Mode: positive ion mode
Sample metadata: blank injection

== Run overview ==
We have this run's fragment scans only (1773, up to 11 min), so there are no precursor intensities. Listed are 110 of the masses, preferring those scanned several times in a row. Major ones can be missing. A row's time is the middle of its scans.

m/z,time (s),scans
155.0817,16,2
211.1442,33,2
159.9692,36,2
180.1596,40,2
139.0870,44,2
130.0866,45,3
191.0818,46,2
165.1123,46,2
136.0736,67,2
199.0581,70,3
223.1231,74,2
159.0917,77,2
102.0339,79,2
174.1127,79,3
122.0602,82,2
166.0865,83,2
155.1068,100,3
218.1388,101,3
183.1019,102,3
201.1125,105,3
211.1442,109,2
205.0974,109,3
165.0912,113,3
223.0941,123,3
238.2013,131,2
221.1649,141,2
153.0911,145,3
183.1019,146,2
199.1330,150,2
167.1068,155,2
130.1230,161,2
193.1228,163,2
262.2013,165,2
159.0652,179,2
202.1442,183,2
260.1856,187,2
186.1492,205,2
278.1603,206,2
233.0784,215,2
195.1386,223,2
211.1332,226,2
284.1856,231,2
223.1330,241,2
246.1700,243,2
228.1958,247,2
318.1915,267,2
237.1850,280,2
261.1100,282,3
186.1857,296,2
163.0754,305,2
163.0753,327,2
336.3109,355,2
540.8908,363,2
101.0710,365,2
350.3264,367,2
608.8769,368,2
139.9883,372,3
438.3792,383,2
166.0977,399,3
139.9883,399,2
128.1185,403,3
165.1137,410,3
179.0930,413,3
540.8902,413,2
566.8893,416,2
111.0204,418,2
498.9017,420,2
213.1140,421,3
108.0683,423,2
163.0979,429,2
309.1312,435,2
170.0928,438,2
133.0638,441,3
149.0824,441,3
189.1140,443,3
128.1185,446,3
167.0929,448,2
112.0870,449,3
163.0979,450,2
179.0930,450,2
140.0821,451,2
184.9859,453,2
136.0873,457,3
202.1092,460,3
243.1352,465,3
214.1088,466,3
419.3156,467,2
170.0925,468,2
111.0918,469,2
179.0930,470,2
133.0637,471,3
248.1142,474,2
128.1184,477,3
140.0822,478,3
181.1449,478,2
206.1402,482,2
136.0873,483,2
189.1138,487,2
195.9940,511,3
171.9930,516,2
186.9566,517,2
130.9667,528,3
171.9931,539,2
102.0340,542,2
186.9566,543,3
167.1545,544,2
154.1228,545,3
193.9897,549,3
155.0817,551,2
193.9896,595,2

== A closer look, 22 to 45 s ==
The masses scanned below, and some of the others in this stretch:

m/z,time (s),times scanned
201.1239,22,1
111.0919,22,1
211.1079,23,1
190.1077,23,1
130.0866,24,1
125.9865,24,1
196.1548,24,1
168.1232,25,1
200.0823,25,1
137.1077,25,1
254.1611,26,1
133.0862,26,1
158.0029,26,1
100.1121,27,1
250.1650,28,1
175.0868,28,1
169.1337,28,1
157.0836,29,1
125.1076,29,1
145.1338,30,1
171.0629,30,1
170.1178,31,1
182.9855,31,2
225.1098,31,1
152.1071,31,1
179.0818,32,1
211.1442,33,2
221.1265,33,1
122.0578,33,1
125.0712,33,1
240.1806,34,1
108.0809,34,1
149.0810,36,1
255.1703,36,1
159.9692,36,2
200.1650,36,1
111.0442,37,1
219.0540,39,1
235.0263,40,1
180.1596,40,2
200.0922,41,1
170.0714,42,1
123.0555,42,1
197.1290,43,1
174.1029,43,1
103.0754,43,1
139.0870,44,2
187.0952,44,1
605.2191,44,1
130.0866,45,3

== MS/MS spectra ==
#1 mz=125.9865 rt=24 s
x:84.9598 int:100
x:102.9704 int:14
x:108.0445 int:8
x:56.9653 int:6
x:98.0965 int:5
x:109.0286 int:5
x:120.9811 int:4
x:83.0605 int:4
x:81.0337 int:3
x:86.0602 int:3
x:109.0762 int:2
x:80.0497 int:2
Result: Likely calcium adduct ion: CaC3H4NO2+.

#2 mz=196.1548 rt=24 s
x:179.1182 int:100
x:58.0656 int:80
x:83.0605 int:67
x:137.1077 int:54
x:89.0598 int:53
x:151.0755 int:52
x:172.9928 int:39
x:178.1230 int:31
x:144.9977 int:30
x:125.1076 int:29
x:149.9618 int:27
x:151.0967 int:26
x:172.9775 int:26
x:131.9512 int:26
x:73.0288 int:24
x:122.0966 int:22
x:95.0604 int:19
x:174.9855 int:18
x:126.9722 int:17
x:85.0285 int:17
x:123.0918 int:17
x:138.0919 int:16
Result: Tentative composition C8H22NO4+. The call may need more than this one scan.

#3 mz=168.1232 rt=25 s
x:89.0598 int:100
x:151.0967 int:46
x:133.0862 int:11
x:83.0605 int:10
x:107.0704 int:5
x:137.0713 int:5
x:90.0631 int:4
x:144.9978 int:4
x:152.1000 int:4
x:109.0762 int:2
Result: Likely Triethylene glycol, OCCOCCOCCO (C6H14O4, [M+NH4]+). Class: Organooxygen compounds.
Chance of each structure for C6H14O4 [M+NH4]+:
- Triethylene glycol, OCCOCCOCCO, p=0.78
- something else, p=0.22
Peak assignments:
- 89.0598 C4H9O2+ (piece *CCOCCO)
- 107.0704 C4H11O3+ (piece *OCCOCCO)
- 133.0862 C6H13O3+ (H2O + NH3 lost)
- 151.0967 C6H15O4+ (NH3 lost)

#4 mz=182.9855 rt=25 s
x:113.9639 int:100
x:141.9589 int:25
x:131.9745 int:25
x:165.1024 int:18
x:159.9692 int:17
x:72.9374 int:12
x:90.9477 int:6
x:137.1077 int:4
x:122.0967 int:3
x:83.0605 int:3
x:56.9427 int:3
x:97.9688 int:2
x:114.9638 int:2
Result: Reads as inorganic or metal-containing ion.

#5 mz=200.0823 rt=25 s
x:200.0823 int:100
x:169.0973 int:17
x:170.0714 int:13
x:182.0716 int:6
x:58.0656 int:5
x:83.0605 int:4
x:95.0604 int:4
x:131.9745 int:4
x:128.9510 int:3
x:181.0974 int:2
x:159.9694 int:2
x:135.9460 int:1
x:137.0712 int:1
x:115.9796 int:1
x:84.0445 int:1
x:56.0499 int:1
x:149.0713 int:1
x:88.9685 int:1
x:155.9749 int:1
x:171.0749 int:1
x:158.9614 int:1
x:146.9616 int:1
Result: Precursor loses H2O to 182.0716, CH2O to 170.0714. Small ions: 170.0714 C10H8N3+, 84.0445 C4H6NO+, 58.0656 C3H8N+, 56.0499 C3H6N+.

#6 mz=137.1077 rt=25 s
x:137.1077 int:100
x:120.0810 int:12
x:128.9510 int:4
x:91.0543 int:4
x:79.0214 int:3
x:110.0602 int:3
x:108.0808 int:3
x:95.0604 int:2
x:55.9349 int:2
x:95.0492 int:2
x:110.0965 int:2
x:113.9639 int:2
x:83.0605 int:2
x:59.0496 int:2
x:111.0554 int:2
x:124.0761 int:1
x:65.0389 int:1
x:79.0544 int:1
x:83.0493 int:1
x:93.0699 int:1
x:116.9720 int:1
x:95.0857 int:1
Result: Tentative composition C8H13N2+. Another ion of the same compound would help confirm this.
Peak assignments:
- 65.0389 C5H5+ (C3H8N2 lost)
- 79.0544 C6H7+ (C2H6N2 lost)
- 83.0605 C4H7N2+ (C4H6 lost)
- 91.0543 C7H7+ (CH6N2 lost)
- 93.0699 C7H9+ (CH4N2 lost)
- 95.0604 C5H7N2+ (C3H6 lost)
- 95.0857 C7H11+ (CH2N2 lost)
- 108.0808 C7H10N+ (CH3N lost)
- 110.0965 C7H12N+ (HCN lost)
- 120.0810 C8H10N+ (NH3 lost)
- 137.1077 precursor

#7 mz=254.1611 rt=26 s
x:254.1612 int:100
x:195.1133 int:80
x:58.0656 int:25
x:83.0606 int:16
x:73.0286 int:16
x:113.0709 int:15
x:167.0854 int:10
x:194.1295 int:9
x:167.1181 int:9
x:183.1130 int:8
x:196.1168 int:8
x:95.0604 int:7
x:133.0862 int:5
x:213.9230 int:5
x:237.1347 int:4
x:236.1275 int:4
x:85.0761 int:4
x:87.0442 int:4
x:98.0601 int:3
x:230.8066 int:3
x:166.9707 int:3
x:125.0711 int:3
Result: Tentative composition C11H20N5O2+.
Chance of each structure for C11H19N5O2 [M+H]+:
- Verpacamide A, NC(N)=NCCCC1NC(=O)C2CCCN2C1=O, p=0.38
- something else, p=0.62
Peak assignments:
- 58.0656 C3H8N+
- 73.0286 C3H5O2+
- 83.0606 C4H7N2+
- 85.0761 C4H9N2+
- 87.0442 C4H7O2+
- 95.0604 C5H7N2+
- 98.0601 C5H8NO+
- 113.0709 C5H9N2O+
- 125.0711 C6H9N2O+
- 167.1181 C9H15N2O+ (C2H5N3O lost)
- 183.1130 C9H15N2O2+ (C2H5N3 lost)
- 194.1295 C10H16N3O+ (CH4N2O lost)
- 195.1133 C10H15N2O2+ (CH5N3 lost)
- 237.1347 C11H17N4O2+ (NH3 lost)
- 254.1612 precursor

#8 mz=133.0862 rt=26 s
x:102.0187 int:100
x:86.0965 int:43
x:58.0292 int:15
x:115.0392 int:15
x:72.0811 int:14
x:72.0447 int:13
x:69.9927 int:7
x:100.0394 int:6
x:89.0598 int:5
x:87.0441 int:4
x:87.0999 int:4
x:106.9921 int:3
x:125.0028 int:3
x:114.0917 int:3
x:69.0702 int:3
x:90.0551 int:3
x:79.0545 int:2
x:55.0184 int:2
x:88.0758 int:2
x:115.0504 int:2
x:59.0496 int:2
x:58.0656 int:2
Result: Small ions: 89.0598 C4H9O2+, 72.0811 C4H10N+, 72.0447 C3H6NO+, 58.0292 C2H4NO+.

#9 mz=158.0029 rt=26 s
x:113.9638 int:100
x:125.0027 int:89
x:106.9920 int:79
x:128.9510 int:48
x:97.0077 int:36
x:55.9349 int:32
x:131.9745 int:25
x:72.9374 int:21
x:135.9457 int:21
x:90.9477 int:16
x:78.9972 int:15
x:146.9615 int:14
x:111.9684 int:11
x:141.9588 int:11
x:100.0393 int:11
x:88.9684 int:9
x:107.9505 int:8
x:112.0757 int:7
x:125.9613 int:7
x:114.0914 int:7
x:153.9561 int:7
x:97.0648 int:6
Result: Likely iron adduct ion: FeC5H10O2+. A better scan would help confirm this.

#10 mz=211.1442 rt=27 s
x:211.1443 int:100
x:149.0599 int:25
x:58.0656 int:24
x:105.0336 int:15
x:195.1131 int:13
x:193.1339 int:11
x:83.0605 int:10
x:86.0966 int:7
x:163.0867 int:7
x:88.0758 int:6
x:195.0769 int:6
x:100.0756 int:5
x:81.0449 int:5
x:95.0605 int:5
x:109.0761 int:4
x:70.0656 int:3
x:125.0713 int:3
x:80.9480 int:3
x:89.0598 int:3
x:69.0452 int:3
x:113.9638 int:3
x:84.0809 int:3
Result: C11H19N2O2+; most likely C11H15NO2 as [M+NH4]+. No structure assigned.
Peak assignments:
- 58.0656 C3H8N+
- 69.0452 C3H5N2+
- 70.0656 C4H8N+
- 81.0449 C4H5N2+
- 83.0605 C4H7N2+
- 84.0809 C5H10N+
- 86.0966 C5H12N+
- 88.0758 C4H10NO+
- 95.0605 C5H7N2+
- 100.0756 C5H10NO+
- 105.0336 C7H5O+
- 109.0761 C6H9N2+
- 125.0713 C6H9N2O+ (C5H10O lost)
- 163.0867 C9H11N2O+
- 193.1339 C11H17N2O+ (H2O lost)
- 195.1131 C10H15N2O2+ (CH4 lost)
- 211.1443 precursor

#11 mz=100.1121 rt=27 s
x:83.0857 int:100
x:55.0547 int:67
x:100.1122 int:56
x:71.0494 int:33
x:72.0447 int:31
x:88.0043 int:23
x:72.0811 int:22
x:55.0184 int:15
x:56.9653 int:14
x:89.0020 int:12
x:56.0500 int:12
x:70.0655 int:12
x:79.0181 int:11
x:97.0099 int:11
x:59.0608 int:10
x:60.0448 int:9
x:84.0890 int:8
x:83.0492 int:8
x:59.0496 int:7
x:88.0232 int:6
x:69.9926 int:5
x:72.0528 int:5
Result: C6H14N+; most likely C6H13N as [M+H]+. No structure assigned. Class: Organonitrogen compounds.
Chance of each structure for C6H13N [M+H]+:
- Cyclohexylamine, NC1CCCCC1, p=0.27
- something else, p=0.73
Peak assignments:
- 55.0547 C4H7+ (C2H7N lost)
- 56.0500 C3H6N+ (C3H8 lost)
- 70.0655 C4H8N+ (C2H6 lost)
- 72.0811 C4H10N+ (C2H4 lost)
- 83.0857 C6H11+ (NH3 lost)
- 100.1122 precursor

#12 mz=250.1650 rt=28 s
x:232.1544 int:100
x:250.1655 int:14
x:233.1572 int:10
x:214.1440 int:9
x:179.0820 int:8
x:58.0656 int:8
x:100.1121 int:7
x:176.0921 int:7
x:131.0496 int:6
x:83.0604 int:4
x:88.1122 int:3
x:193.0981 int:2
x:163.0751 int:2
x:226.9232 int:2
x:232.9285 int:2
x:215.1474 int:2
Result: C11H24NO5+; most likely C11H23NO5 as [M+H]+. No structure assigned. Class: Organooxygen compounds.
Chance of each structure for C11H23NO5 [M+H]+:
- 3,4,5,6-tetrahydroxy-2-(pentylamino)hexanal, CCCCCNC(C=O)C(O)C(O)C(O)CO, p=0.09
- CC(C)CCNCC1OC(O)(CO)C(O)C1O, p=0.04
- CC(C)CCNC(C=O)C(O)C(O)C(O)CO (in silico), p=0.03
- something else, p=0.84
Peak assignments:
- 58.0656 C3H8N+
- 100.1121 C6H14N+
- 131.0496 C9H7O+
- 176.0921 C7H14NO4+ (C4H10O lost)
- 214.1440 C11H20NO3+ (2 H2O lost)
- 232.1544 C11H22NO4+ (H2O lost)
- 250.1655 precursor

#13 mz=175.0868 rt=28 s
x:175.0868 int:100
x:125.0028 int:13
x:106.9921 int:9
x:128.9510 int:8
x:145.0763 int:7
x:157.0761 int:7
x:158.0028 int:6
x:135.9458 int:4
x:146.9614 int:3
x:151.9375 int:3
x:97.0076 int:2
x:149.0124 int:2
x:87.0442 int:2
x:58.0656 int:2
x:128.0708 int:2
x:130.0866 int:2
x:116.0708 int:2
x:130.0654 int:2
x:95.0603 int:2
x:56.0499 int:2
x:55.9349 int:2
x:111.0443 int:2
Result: Tentative composition C10H11N2O+. The call may need more than this one scan.

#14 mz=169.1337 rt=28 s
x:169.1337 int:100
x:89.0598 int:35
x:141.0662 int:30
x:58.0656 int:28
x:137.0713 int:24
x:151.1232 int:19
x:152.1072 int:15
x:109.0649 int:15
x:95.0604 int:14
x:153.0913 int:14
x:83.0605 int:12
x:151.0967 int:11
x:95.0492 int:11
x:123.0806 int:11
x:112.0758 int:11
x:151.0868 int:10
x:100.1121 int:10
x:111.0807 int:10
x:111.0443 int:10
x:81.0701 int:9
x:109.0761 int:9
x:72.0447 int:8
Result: C9H17N2O+; most likely C9H16N2O as [M+H]+. No structure assigned.
Chance of each structure for C9H16N2O [M+H]+:
- 2,2,5,5-tetramethyl-2,5-dihydro-1H-pyrrole-3-carboxamide, CC1(C)C=C(C(N)=O)C(C)(C)N1, p=0.13
- 2-methyl-2,8-diazaspiro[4.5]decan-3-one, CN1CC2(CCNCC2)CC1=O, p=0.03
- 2-(3,4-dihydro-2H-pyran-2-yl)-1,3-diazinane, C1=COC(C2NCCCN2)CC1, p=0.03
- something else, p=0.81
Peak assignments:
- 58.0656 C3H8N+
- 72.0447 C3H6NO+ (C6H11N lost)
- 81.0701 C6H9+ (C3H8N2O lost)
- 83.0605 C4H7N2+ (C5H10O lost)
- 95.0492 C6H7O+ (C3H10N2 lost)
- 95.0604 C5H7N2+ (C4H10O lost)
- 100.1121 C6H14N+ (C3H3NO lost)
- 109.0649 C7H9O+ (C2H8N2 lost)
- 109.0761 C6H9N2+ (C3H8O lost)
- 111.0807 C7H11O+ (C2H6N2 lost)
- 112.0758 C6H10NO+ (C3H7N lost)
- 123.0806 C8H11O+ (CH6N2 lost)
- 151.1232 C9H15N2+ (H2O lost)
- 152.1072 C9H14NO+ (NH3 lost)
- 169.1337 precursor

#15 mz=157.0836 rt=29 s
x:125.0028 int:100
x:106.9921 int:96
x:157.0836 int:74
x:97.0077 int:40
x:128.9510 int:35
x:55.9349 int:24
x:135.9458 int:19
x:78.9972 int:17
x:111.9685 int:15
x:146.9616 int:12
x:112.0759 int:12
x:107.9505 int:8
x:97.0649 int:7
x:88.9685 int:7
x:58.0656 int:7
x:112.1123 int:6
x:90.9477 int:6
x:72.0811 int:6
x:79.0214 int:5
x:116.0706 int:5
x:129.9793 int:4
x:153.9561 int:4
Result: Tentative composition C6H14NaO3+. A better scan would help confirm this. Some main peaks are unassigned, so the spectrum may be mixed.

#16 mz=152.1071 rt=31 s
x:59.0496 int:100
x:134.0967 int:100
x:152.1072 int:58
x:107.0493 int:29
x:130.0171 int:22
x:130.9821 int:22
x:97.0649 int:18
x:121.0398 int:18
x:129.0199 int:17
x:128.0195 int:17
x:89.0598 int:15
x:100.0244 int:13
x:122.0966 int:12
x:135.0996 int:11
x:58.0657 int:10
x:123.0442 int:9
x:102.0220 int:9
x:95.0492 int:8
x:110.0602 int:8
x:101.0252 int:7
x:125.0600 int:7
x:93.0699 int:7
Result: Comes out with scan 14, and the two masses fit one molecule, C9H16N2O, as [M+H]+ there and [M+H-NH3]+ here. The ion is then C9H14NO+.
Peak assignments:
- 58.0657 C3H8N+ (C6H6O lost)
- 59.0496 C3H7O+ (C6H7N lost)
- 93.0699 C7H9+ (C2H5NO lost)
- 95.0492 C6H7O+ (C3H7N lost)
- 97.0649 C6H9O+ (C3H5N lost)
- 107.0493 C7H7O+ (C2H7N lost)
- 110.0602 C6H8NO+ (C3H6 lost)
- 122.0966 C8H12N+ (CH2O lost)
- 134.0967 C9H12N+ (H2O lost)
- 152.1072 precursor

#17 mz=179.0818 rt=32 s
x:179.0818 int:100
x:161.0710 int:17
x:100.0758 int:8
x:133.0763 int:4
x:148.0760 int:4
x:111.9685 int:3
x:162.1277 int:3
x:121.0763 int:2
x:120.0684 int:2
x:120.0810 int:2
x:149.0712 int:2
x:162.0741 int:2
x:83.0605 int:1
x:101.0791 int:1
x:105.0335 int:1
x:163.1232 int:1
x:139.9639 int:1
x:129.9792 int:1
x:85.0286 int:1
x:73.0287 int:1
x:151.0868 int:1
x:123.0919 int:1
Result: Ion formula C9H11N2O2+; adduct and structure open.
Peak assignments:
- 83.0605 C4H7N2+ (C5H4O2 lost)
- 105.0335 C7H5O+ (C2H6N2O lost)
- 120.0684 C7H8N2+•
- 120.0810 C8H10N+ (CHNO2 lost)
- 121.0763 C7H9N2+ (C2H2O2 lost)
- 133.0763 C8H9N2+ (CH2O2 lost)
- 149.0712 C8H9N2O+ (CH2O lost)
- 161.0710 C9H9N2O+ (H2O lost)
- 179.0818 precursor

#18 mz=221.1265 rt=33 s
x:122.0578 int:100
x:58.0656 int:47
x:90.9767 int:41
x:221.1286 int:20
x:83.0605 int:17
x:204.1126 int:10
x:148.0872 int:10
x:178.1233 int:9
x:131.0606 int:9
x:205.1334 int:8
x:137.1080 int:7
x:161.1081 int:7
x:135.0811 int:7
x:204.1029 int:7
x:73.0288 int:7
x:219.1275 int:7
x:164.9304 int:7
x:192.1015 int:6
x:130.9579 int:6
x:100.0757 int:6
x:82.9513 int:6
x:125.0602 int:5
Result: Ion formula C10H18N2NaO2+; adduct and structure open. Another ion of the same compound would help confirm this.
Peak assignments:
- 58.0656 C3H8N+
- 73.0288 C3H5O2+
- 83.0605 C4H7N2+
- 100.0757 C5H10NO+
- 122.0578 C5H9NNaO+ (C5H9NO lost)
- 125.0602 C7H9O2+ (C3H9N2Na lost)
- 135.0811 C9H11O+
- 137.1080 C8H13N2+ (C2H5NaO2 lost)
- 161.1081 C10H13N2+
- 221.1286 precursor

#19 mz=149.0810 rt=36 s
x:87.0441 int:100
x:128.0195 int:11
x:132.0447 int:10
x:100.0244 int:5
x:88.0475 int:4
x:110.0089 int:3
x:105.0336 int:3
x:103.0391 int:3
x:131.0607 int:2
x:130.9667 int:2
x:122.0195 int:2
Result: C6H13O4+; most likely C6H12O4 as [M+H]+. No structure assigned.
Peak assignments:
- 87.0441 C4H7O2+ (C2H6O2 lost)

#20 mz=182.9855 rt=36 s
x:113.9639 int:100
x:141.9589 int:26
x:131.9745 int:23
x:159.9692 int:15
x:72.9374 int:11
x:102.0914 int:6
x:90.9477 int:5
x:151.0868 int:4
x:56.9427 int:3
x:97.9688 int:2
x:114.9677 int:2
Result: Reads as inorganic or metal-containing ion.

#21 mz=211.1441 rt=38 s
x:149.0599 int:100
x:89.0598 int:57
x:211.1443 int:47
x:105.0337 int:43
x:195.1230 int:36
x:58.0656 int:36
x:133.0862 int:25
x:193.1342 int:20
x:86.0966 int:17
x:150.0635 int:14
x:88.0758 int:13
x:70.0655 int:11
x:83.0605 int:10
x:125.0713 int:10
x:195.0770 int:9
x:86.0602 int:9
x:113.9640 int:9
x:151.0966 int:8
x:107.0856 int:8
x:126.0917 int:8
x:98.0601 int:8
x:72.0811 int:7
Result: C11H19N2O2+; most likely C11H18N2O2 as [M+H]+. No structure assigned.
Peak assignments:
- 58.0656 C3H8N+
- 70.0655 C4H8N+
- 72.0811 C4H10N+
- 83.0605 C4H7N2+
- 86.0602 C4H8NO+
- 86.0966 C5H12N+
- 88.0758 C4H10NO+
- 98.0601 C5H8NO+
- 105.0337 C7H5O+
- 107.0856 C8H11+
- 125.0713 C6H9N2O+ (C5H10O lost)
- 126.0917 C7H12NO+ (C4H7NO lost)
- 193.1342 C11H17N2O+ (H2O lost)
- 211.1443 precursor

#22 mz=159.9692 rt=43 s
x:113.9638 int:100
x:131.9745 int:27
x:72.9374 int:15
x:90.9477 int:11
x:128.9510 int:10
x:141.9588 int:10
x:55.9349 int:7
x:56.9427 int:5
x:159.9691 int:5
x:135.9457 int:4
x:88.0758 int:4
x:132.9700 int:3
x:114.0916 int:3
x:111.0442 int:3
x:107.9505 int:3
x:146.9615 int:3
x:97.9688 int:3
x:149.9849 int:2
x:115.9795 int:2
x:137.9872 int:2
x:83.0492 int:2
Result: Reads as inorganic or metal-containing ion.

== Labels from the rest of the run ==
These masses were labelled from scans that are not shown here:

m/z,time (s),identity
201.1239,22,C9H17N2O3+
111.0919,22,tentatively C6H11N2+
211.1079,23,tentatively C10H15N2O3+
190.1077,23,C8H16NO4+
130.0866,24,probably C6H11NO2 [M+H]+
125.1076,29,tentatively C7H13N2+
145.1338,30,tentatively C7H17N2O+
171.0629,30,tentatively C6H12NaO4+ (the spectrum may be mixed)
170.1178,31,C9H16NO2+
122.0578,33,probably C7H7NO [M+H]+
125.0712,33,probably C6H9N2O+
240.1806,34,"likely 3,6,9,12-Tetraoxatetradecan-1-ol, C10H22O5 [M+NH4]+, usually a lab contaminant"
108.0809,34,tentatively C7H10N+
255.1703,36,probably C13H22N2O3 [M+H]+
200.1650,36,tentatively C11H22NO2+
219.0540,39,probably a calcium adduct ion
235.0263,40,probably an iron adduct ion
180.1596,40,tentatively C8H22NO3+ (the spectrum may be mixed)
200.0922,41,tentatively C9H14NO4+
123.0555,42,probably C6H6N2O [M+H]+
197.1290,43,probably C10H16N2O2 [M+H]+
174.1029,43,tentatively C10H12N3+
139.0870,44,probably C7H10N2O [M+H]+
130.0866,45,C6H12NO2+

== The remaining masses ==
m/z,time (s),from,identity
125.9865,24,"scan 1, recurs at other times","probably a calcium adduct ion (perhaps background, or a peak's tail)"
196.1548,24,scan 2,tentatively C8H22NO4+
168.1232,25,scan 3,"likely Triethylene glycol, C6H14O4 [M+NH4]+, usually a lab contaminant"
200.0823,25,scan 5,no label
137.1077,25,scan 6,tentatively C8H13N2+
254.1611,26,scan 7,tentatively C11H20N5O2+
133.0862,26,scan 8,no label
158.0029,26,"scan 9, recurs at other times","probably an iron adduct ion (perhaps background, or a peak's tail)"
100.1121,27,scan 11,probably C6H13N [M+H]+
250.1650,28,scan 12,probably C11H23NO5 [M+H]+
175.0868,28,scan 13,tentatively C10H11N2O+
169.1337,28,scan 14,probably C9H16N2O [M+H]+
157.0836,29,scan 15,tentatively C6H14NaO3+ (the spectrum may be mixed)
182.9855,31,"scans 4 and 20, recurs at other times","probably an inorganic or metal-containing ion (perhaps background, or a peak's tail)"
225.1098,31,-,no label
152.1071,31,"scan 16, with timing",probably [M+H-NH3]+ of the molecule that gives 169.1337 (C9H16N2O)
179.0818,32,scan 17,C9H11N2O2+
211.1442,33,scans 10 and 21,probably C11H15NO2 [M+NH4]+
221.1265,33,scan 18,probably C10H18N2NaO2+
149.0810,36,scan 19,probably C6H12O4 [M+H]+
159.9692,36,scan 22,probably an inorganic or metal-containing ion
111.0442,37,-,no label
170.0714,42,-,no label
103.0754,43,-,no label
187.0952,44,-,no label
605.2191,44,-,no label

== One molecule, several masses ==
- At 28 s, 2 masses probably come from one molecule, C9H16N2O: 169.1337 [M+H]+ and 152.1071 [M+H-NH3]+.